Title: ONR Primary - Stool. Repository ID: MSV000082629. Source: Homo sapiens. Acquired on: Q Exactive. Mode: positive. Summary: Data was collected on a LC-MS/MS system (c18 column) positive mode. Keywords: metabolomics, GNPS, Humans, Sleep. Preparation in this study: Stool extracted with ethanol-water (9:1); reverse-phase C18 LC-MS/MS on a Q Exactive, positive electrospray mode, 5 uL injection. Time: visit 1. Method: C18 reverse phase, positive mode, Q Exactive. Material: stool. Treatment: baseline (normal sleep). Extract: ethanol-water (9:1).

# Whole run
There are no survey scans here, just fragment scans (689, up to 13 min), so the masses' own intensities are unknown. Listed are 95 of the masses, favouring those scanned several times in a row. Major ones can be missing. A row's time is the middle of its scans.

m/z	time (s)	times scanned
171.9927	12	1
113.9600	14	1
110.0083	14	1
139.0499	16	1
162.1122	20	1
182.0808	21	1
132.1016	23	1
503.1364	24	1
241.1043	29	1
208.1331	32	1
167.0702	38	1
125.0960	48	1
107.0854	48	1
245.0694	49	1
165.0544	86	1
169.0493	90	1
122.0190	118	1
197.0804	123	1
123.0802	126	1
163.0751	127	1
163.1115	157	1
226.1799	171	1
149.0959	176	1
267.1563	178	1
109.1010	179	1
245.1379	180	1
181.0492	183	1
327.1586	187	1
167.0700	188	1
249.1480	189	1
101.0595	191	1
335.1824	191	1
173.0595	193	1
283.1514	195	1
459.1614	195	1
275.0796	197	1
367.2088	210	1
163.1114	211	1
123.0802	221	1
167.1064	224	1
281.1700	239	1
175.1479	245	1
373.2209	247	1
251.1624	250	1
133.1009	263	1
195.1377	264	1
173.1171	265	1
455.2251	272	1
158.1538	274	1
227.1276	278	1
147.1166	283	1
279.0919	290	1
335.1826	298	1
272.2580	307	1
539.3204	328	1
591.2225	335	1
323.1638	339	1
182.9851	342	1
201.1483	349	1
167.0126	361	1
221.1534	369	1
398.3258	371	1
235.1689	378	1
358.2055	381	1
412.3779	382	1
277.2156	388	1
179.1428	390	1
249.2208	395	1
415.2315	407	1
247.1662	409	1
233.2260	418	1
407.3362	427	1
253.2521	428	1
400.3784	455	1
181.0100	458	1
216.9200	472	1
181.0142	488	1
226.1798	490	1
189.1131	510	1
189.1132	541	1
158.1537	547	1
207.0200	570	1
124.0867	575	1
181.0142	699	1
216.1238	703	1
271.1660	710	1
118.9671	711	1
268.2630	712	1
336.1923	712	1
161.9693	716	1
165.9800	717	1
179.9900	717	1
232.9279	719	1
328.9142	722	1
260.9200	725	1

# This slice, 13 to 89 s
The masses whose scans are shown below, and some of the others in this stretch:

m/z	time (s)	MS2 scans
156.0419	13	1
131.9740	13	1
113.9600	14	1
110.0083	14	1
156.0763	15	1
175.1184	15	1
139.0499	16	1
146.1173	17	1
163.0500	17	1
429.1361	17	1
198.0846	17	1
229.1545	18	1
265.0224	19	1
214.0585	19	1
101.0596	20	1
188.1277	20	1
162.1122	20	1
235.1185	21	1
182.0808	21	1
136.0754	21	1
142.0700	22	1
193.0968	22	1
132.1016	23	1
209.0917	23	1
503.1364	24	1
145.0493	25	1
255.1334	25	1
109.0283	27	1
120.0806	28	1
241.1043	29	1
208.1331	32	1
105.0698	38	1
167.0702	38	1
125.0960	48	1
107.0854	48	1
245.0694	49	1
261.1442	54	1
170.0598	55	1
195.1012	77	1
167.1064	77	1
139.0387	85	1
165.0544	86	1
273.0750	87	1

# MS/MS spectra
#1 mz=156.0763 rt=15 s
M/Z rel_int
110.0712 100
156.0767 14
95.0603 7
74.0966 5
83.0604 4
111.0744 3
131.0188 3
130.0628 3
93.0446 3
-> [M+H]+, C6H9N3O2, C(c1cnc[nH]1)C(N)C(=O)O, histidine [level 2]. Class: Carboxylic acids and derivatives.
Peaks:
156.0767 = C6H10N3O2+ (precursor)
110.0712 = C5H8N3+ histidine immonium
95.0603 = C5H7N2+ loss of CH3NO2
93.0446 = C5H5N2+ loss of CH5NO2
83.0604 = C4H7N2+ (piece *Cc1cnc[nH]1)

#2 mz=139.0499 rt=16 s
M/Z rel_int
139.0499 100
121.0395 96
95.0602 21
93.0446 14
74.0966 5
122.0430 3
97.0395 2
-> [M+H]+ of Urocanic acid (C6H6N2O2); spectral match. O=C(O)C=Cc1c[nH]cn1. Belongs to Organoheterocyclic compounds / Azoles.
Peaks:
139.0499 = C6H7N2O2+ (precursor)
121.0395 = C6H5N2O+ loss of H2O
97.0395 = C4H5N2O+ loss of C2H2O
95.0602 = C5H7N2+ loss of CO2
93.0446 = C5H5N2+ loss of CH2O2

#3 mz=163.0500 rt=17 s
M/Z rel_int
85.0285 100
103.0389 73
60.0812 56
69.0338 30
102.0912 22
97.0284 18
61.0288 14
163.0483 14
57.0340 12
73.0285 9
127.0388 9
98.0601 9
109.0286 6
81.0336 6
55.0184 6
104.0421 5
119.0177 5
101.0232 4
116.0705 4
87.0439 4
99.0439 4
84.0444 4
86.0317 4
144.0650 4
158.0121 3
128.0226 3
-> C8H7N2O2+; most likely C8H6N2O2 as [M+H]+. No structure assigned.

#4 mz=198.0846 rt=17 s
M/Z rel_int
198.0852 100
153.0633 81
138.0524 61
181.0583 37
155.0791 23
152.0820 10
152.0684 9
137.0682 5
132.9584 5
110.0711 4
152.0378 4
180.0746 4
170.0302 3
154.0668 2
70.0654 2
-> Citrulline, C6H13N3O3, [M+Na]+, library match (level 2). SMILES NC(=O)NCCCC(N)C(=O)O. Class: Carboxylic acids and derivatives.
Peaks:
198.0852 = C6H13N3NaO3+ (precursor)
181.0583 = C6H10N2NaO3+ loss of NH3
180.0746 = C6H11N3NaO2+ loss of H2O
155.0791 = C5H12N2NaO2+ loss of HNCO
153.0633 = C5H10N2NaO2+ loss of CH3NO
138.0524 = C5H9NNaO2+ loss of CH4N2O
137.0682 = C5H10N2NaO+ loss of CH3NO2

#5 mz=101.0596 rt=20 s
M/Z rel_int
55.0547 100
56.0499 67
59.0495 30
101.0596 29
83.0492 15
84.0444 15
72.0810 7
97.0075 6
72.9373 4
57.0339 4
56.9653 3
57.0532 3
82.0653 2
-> C5H9O2+; most likely C5H8O2 as [M+H]+. No structure assigned.
Ranked candidates for C5H8O2 [M+H]+:
0.25 5-valerolactone, O=C1CCCCO1
0.05 4-pentenoic acid, C=CCCC(=O)O
0.05 Gamma-Valerolactone, CC1CCC(=O)O1
0.03 Glutaraldehyde, O=CCCCC=O
0.62 something else
Peaks:
101.0596 = C5H9O2+ (precursor)
83.0492 = C5H7O+ loss of H2O
59.0495 = C3H7O+ loss of C2H2O
55.0547 = C4H7+ loss of CH2O2

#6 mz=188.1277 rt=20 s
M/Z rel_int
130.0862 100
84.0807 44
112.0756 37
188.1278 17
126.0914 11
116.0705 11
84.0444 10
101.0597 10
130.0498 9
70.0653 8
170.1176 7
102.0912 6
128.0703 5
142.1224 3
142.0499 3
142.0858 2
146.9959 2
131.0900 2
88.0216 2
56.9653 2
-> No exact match. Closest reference: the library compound, CCNC(C(=O)O)C(C)OC(C)=O ([M+H]+ 190.1074), shifted by -1.9793 (+CH2 -O). (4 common, 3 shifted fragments) That gives C9H17NO3 ([M+H]+). The formula is firmer than the structure.
Peaks:
188.1278 = C9H18NO3+ (precursor)
170.1176 = C9H16NO2+ loss of H2O
142.1224 = C8H16NO+ loss of CH2O2
130.0862 = C6H12NO2+ loss of C3H6O
128.0703 = C6H10NO2+ loss of C3H8O
126.0914 = C7H12NO+ loss of C2H6O2
112.0756 = C6H10NO+ loss of C3H8O2
102.0912 = C5H12NO+ loss of C4H6O2
84.0807 = C5H10N+

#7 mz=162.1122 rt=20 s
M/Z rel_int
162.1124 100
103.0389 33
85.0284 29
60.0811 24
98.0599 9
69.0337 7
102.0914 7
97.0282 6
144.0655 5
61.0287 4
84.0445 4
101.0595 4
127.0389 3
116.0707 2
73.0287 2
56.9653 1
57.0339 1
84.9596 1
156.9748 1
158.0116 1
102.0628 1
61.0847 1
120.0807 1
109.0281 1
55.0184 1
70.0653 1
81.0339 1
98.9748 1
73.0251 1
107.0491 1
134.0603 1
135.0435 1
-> Ion formula C7H16NO3+; adduct and structure open.
Peaks:
162.1124 = C7H16NO3+ (precursor)
116.0707 = C5H10NO2+ loss of C2H6O
103.0389 = C4H7O3+ loss of C3H9N
102.0914 = C5H12NO+ loss of C2H4O2
101.0595 = C5H9O2+ loss of C2H7NO
98.0599 = C5H8NO+
85.0284 = C4H5O2+
84.0445 = C4H6NO+
73.0287 = C3H5O2+ loss of C4H11NO
69.0337 = C4H5O+
61.0287 = C2H5O2+
60.0811 = C3H10N+
57.0339 = C3H5O+

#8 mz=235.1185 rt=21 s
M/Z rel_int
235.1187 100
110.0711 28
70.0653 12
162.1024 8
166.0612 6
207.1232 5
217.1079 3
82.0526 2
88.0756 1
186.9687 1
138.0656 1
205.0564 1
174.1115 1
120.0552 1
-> C11H14N4O2, seen as [M+H]+. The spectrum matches Cyclo(his-pro), O=C1NC(Cc2cnc[nH]2)C(=O)N2CCCC12 (MSI level 2). Compound class: Carboxylic acids and derivatives.
Peaks:
235.1187 = C11H15N4O2+ (precursor)
217.1079 = C11H13N4O+ loss of H2O
207.1232 = C10H15N4O+ loss of CO
166.0612 = C7H8N3O2+ loss of C4H7N
162.1024 = C9H12N3+ loss of C2H3NO2
138.0656 = C6H8N3O+ loss of C5H7NO
110.0711 = C5H8N3+
70.0653 = C4H8N+

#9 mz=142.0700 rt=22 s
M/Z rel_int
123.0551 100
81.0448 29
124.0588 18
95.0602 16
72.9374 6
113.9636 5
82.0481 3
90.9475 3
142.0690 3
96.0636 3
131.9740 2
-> Formula: undetermined. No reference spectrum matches.

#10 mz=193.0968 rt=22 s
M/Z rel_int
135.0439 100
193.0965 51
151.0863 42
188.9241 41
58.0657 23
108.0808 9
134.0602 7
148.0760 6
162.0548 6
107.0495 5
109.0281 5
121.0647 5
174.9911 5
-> C10H13N2O2+; most likely C10H12N2O2 as [M+H]+. No structure assigned.
Peaks:
193.0965 = C10H13N2O2+ (precursor)
162.0548 = C9H8NO2+ loss of CH5N
151.0863 = C8H11N2O+ loss of C2H2O
148.0760 = C9H10NO+ loss of CH3NO
135.0439 = C8H7O2+ loss of C2H6N2
134.0602 = C8H8NO+ loss of C2H5NO
121.0647 = C8H9O+ loss of C2H4N2O
109.0281 = C6H5O2+ loss of C4H8N2
108.0808 = C7H10N+ loss of C3H3NO2
107.0495 = C7H7O+ loss of C3H6N2O
58.0657 = C3H8N+

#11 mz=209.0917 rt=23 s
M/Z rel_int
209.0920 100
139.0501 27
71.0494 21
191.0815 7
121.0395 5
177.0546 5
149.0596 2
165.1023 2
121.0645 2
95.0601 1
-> C10H13N2O3+; most likely C10H12N2O3 as [M+H]+. No structure assigned.
Ranked candidates for C10H12N2O3 [M+H]+:
0.45 2-(butanoylamino)pyridine-3-carboxylic acid, CCCC(=O)Nc1ncccc1C(=O)O
0.17 2-(2-methylpropanoylamino)pyridine-3-carboxylic acid, CC(C)C(=O)Nc1ncccc1C(=O)O
0.38 something else
Peaks:
209.0920 = C10H13N2O3+ (precursor)
191.0815 = C10H11N2O2+ loss of H2O
165.1023 = C9H13N2O+ loss of CO2
149.0596 = C9H9O2+ loss of CH4N2O
139.0501 = C6H7N2O2+ loss of C4H6O
121.0645 = C8H9O+ loss of C2H4N2O2
121.0395 = C6H5N2O+ loss of C4H8O2
71.0494 = C4H7O+

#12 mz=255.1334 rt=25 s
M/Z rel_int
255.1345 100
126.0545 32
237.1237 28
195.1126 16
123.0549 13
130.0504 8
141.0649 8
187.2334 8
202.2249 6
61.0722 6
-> Ion formula C12H19N2O4+; adduct and structure open.
Ranked candidates for C12H18N2O4 [M+H]+:
0.12 Pyridosine, Cc1cc(=O)c(O)cn1CCCCC(N)C(=O)O
0.88 something else
Peaks:
255.1345 = C12H19N2O4+ (precursor)
237.1237 = C12H17N2O3+ loss of H2O
195.1126 = C10H15N2O2+ loss of C2H4O2
141.0649 = C6H9N2O2+
130.0504 = C5H8NO3+
126.0545 = C6H8NO2+
123.0549 = C6H7N2O+

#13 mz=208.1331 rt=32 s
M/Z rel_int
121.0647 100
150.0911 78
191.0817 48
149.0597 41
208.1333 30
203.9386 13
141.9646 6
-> Ion formula C12H18NO2+; adduct and structure open.
Peaks:
208.1333 = C12H18NO2+ (precursor)
150.0911 = C9H12NO+ loss of C3H6O
149.0597 = C9H9O2+ loss of C3H9N
121.0647 = C8H9O+ loss of C4H9NO

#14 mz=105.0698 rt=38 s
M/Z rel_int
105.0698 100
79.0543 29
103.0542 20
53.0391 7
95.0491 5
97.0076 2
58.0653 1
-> Ion formula C8H9+; adduct and structure open.
Peaks:
105.0698 = C8H9+ (precursor)
79.0543 = C6H7+ loss of C2H2
53.0391 = C4H5+ loss of C4H4

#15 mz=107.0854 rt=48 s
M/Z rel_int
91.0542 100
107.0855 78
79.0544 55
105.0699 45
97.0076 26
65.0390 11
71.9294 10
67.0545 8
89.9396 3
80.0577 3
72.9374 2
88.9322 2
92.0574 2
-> Ion formula C8H11+; adduct and structure open.
Peaks:
107.0855 = C8H11+ (precursor)
91.0542 = C7H7+ loss of CH4
79.0544 = C6H7+ loss of C2H4
67.0545 = C5H7+ loss of C3H4
65.0390 = C5H5+ loss of C3H6

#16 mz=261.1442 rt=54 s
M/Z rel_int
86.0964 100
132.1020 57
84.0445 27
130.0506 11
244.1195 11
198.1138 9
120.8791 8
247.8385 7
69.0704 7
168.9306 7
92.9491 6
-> [M+H]+, C11H20N2O5, CC(C)CC(NC(=O)CCC(N)C(=O)O)C(=O)O, gamma-Glutamylleucine [level 2] Regioisomers cannot be ruled out by MS2. Class: Organic acids and derivatives / Carboxylic acids and derivatives.
Peaks:
132.1020 = C6H14NO2+
130.0506 = C5H8NO3+
86.0964 = C5H12N+
84.0445 = C4H6NO+

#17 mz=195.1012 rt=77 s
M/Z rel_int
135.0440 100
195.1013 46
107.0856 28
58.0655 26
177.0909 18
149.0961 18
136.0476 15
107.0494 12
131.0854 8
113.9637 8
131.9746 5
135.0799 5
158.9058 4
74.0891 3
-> Ion formula C11H15O3+; adduct and structure open.
Peaks:
195.1013 = C11H15O3+ (precursor)
177.0909 = C11H13O2+ loss of H2O
149.0961 = C10H13O+ loss of CH2O2
135.0799 = C9H11O+ loss of C2H4O2
135.0440 = C8H7O2+ loss of C3H8O
131.0854 = C10H11+ loss of CH2O2 + H2O
107.0856 = C8H11+ loss of C3H4O3
107.0494 = C7H7O+ loss of C4H8O2

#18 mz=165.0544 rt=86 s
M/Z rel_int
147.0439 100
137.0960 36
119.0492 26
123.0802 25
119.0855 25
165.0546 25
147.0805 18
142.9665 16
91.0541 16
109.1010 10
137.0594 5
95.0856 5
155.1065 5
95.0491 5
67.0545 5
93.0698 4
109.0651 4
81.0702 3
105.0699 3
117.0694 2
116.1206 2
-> Ion formula C9H9O3+; adduct and structure open.
Peaks:
165.0546 = C9H9O3+ (precursor)
147.0439 = C9H7O2+ loss of H2O
137.0594 = C8H9O2+ loss of CO
119.0492 = C8H7O+ loss of CH2O2
95.0491 = C6H7O+ loss of C3H2O2
93.0698 = C7H9+ loss of C2O3
91.0541 = C7H7+ loss of C2H2O3
67.0545 = C5H7+ loss of C4H2O3

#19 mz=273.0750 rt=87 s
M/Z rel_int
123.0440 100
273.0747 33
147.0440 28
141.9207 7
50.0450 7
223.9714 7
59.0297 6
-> Ion formula C15H13O5+; adduct and structure open.
Ranked candidates for C15H12O5 [M+H]+:
0.11 Oc1ccc2c(c1)OC2CC1Oc2cc(O)cc(O)c21
0.04 3-(1,3-benzodioxol-5-yl)-1,3-dihydro-2-benzofuran-4,6-diol, Oc1cc(O)c2c(c1)COC2c1ccc2c(c1)OCO2
0.04 3-(3,5-dihydroxyphenyl)-4H-chromene-5,7-diol, Oc1cc(O)cc(C2=COc3cc(O)cc(O)c3C2)c1
0.81 something else
Peaks:
273.0747 = C15H13O5+ (precursor)
147.0440 = C9H7O2+
123.0440 = C7H7O2+

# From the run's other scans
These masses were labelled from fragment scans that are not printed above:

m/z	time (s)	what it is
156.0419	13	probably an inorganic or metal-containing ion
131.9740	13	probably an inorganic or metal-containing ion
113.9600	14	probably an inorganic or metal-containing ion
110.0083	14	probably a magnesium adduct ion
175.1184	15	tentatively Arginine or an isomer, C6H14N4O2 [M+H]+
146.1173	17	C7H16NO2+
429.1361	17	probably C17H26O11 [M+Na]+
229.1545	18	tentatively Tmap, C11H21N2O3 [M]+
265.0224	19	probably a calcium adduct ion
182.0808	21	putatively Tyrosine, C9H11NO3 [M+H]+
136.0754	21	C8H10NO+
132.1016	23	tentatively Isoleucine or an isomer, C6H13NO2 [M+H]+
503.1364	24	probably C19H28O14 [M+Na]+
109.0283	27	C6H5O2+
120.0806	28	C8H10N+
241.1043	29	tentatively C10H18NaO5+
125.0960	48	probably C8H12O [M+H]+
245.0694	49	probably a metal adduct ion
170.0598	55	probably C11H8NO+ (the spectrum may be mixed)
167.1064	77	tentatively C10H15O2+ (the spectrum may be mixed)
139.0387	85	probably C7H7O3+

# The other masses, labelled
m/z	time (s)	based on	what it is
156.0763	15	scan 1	putatively histidine, C6H9N3O2 [M+H]+
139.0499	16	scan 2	putatively Urocanic acid, C6H6N2O2 [M+H]+
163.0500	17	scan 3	probably C8H6N2O2 [M+H]+
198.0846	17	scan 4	putatively Citrulline, C6H13N3O3 [M+Na]+
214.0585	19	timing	probably [M+K]+ of the molecule that gives 198.0846 (putatively Citrulline)
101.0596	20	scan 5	probably C5H8O2 [M+H]+
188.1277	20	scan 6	probably C9H17NO3 [M+H]+
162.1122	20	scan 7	C7H16NO3+
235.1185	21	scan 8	putatively Cyclo(his-pro), C11H14N4O2 [M+H]+
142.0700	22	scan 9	unassigned
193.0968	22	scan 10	probably C10H12N2O2 [M+H]+
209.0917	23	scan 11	probably C10H12N2O3 [M+H]+
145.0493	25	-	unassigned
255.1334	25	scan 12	C12H19N2O4+
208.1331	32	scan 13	C12H18NO2+
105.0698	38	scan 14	C8H9+
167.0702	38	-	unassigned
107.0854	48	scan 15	C8H11+
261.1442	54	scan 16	putatively gamma-Glutamylleucine or an isomer, C11H20N2O5 [M+H]+
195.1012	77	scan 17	C11H15O3+
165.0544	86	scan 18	C9H9O3+
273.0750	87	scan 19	C15H13O5+

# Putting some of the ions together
- At 17 s, 2 masses probably come from one molecule, putatively Citrulline (C6H13N3O3): 198.0846 [M+Na]+ and 214.0585 [M+K]+.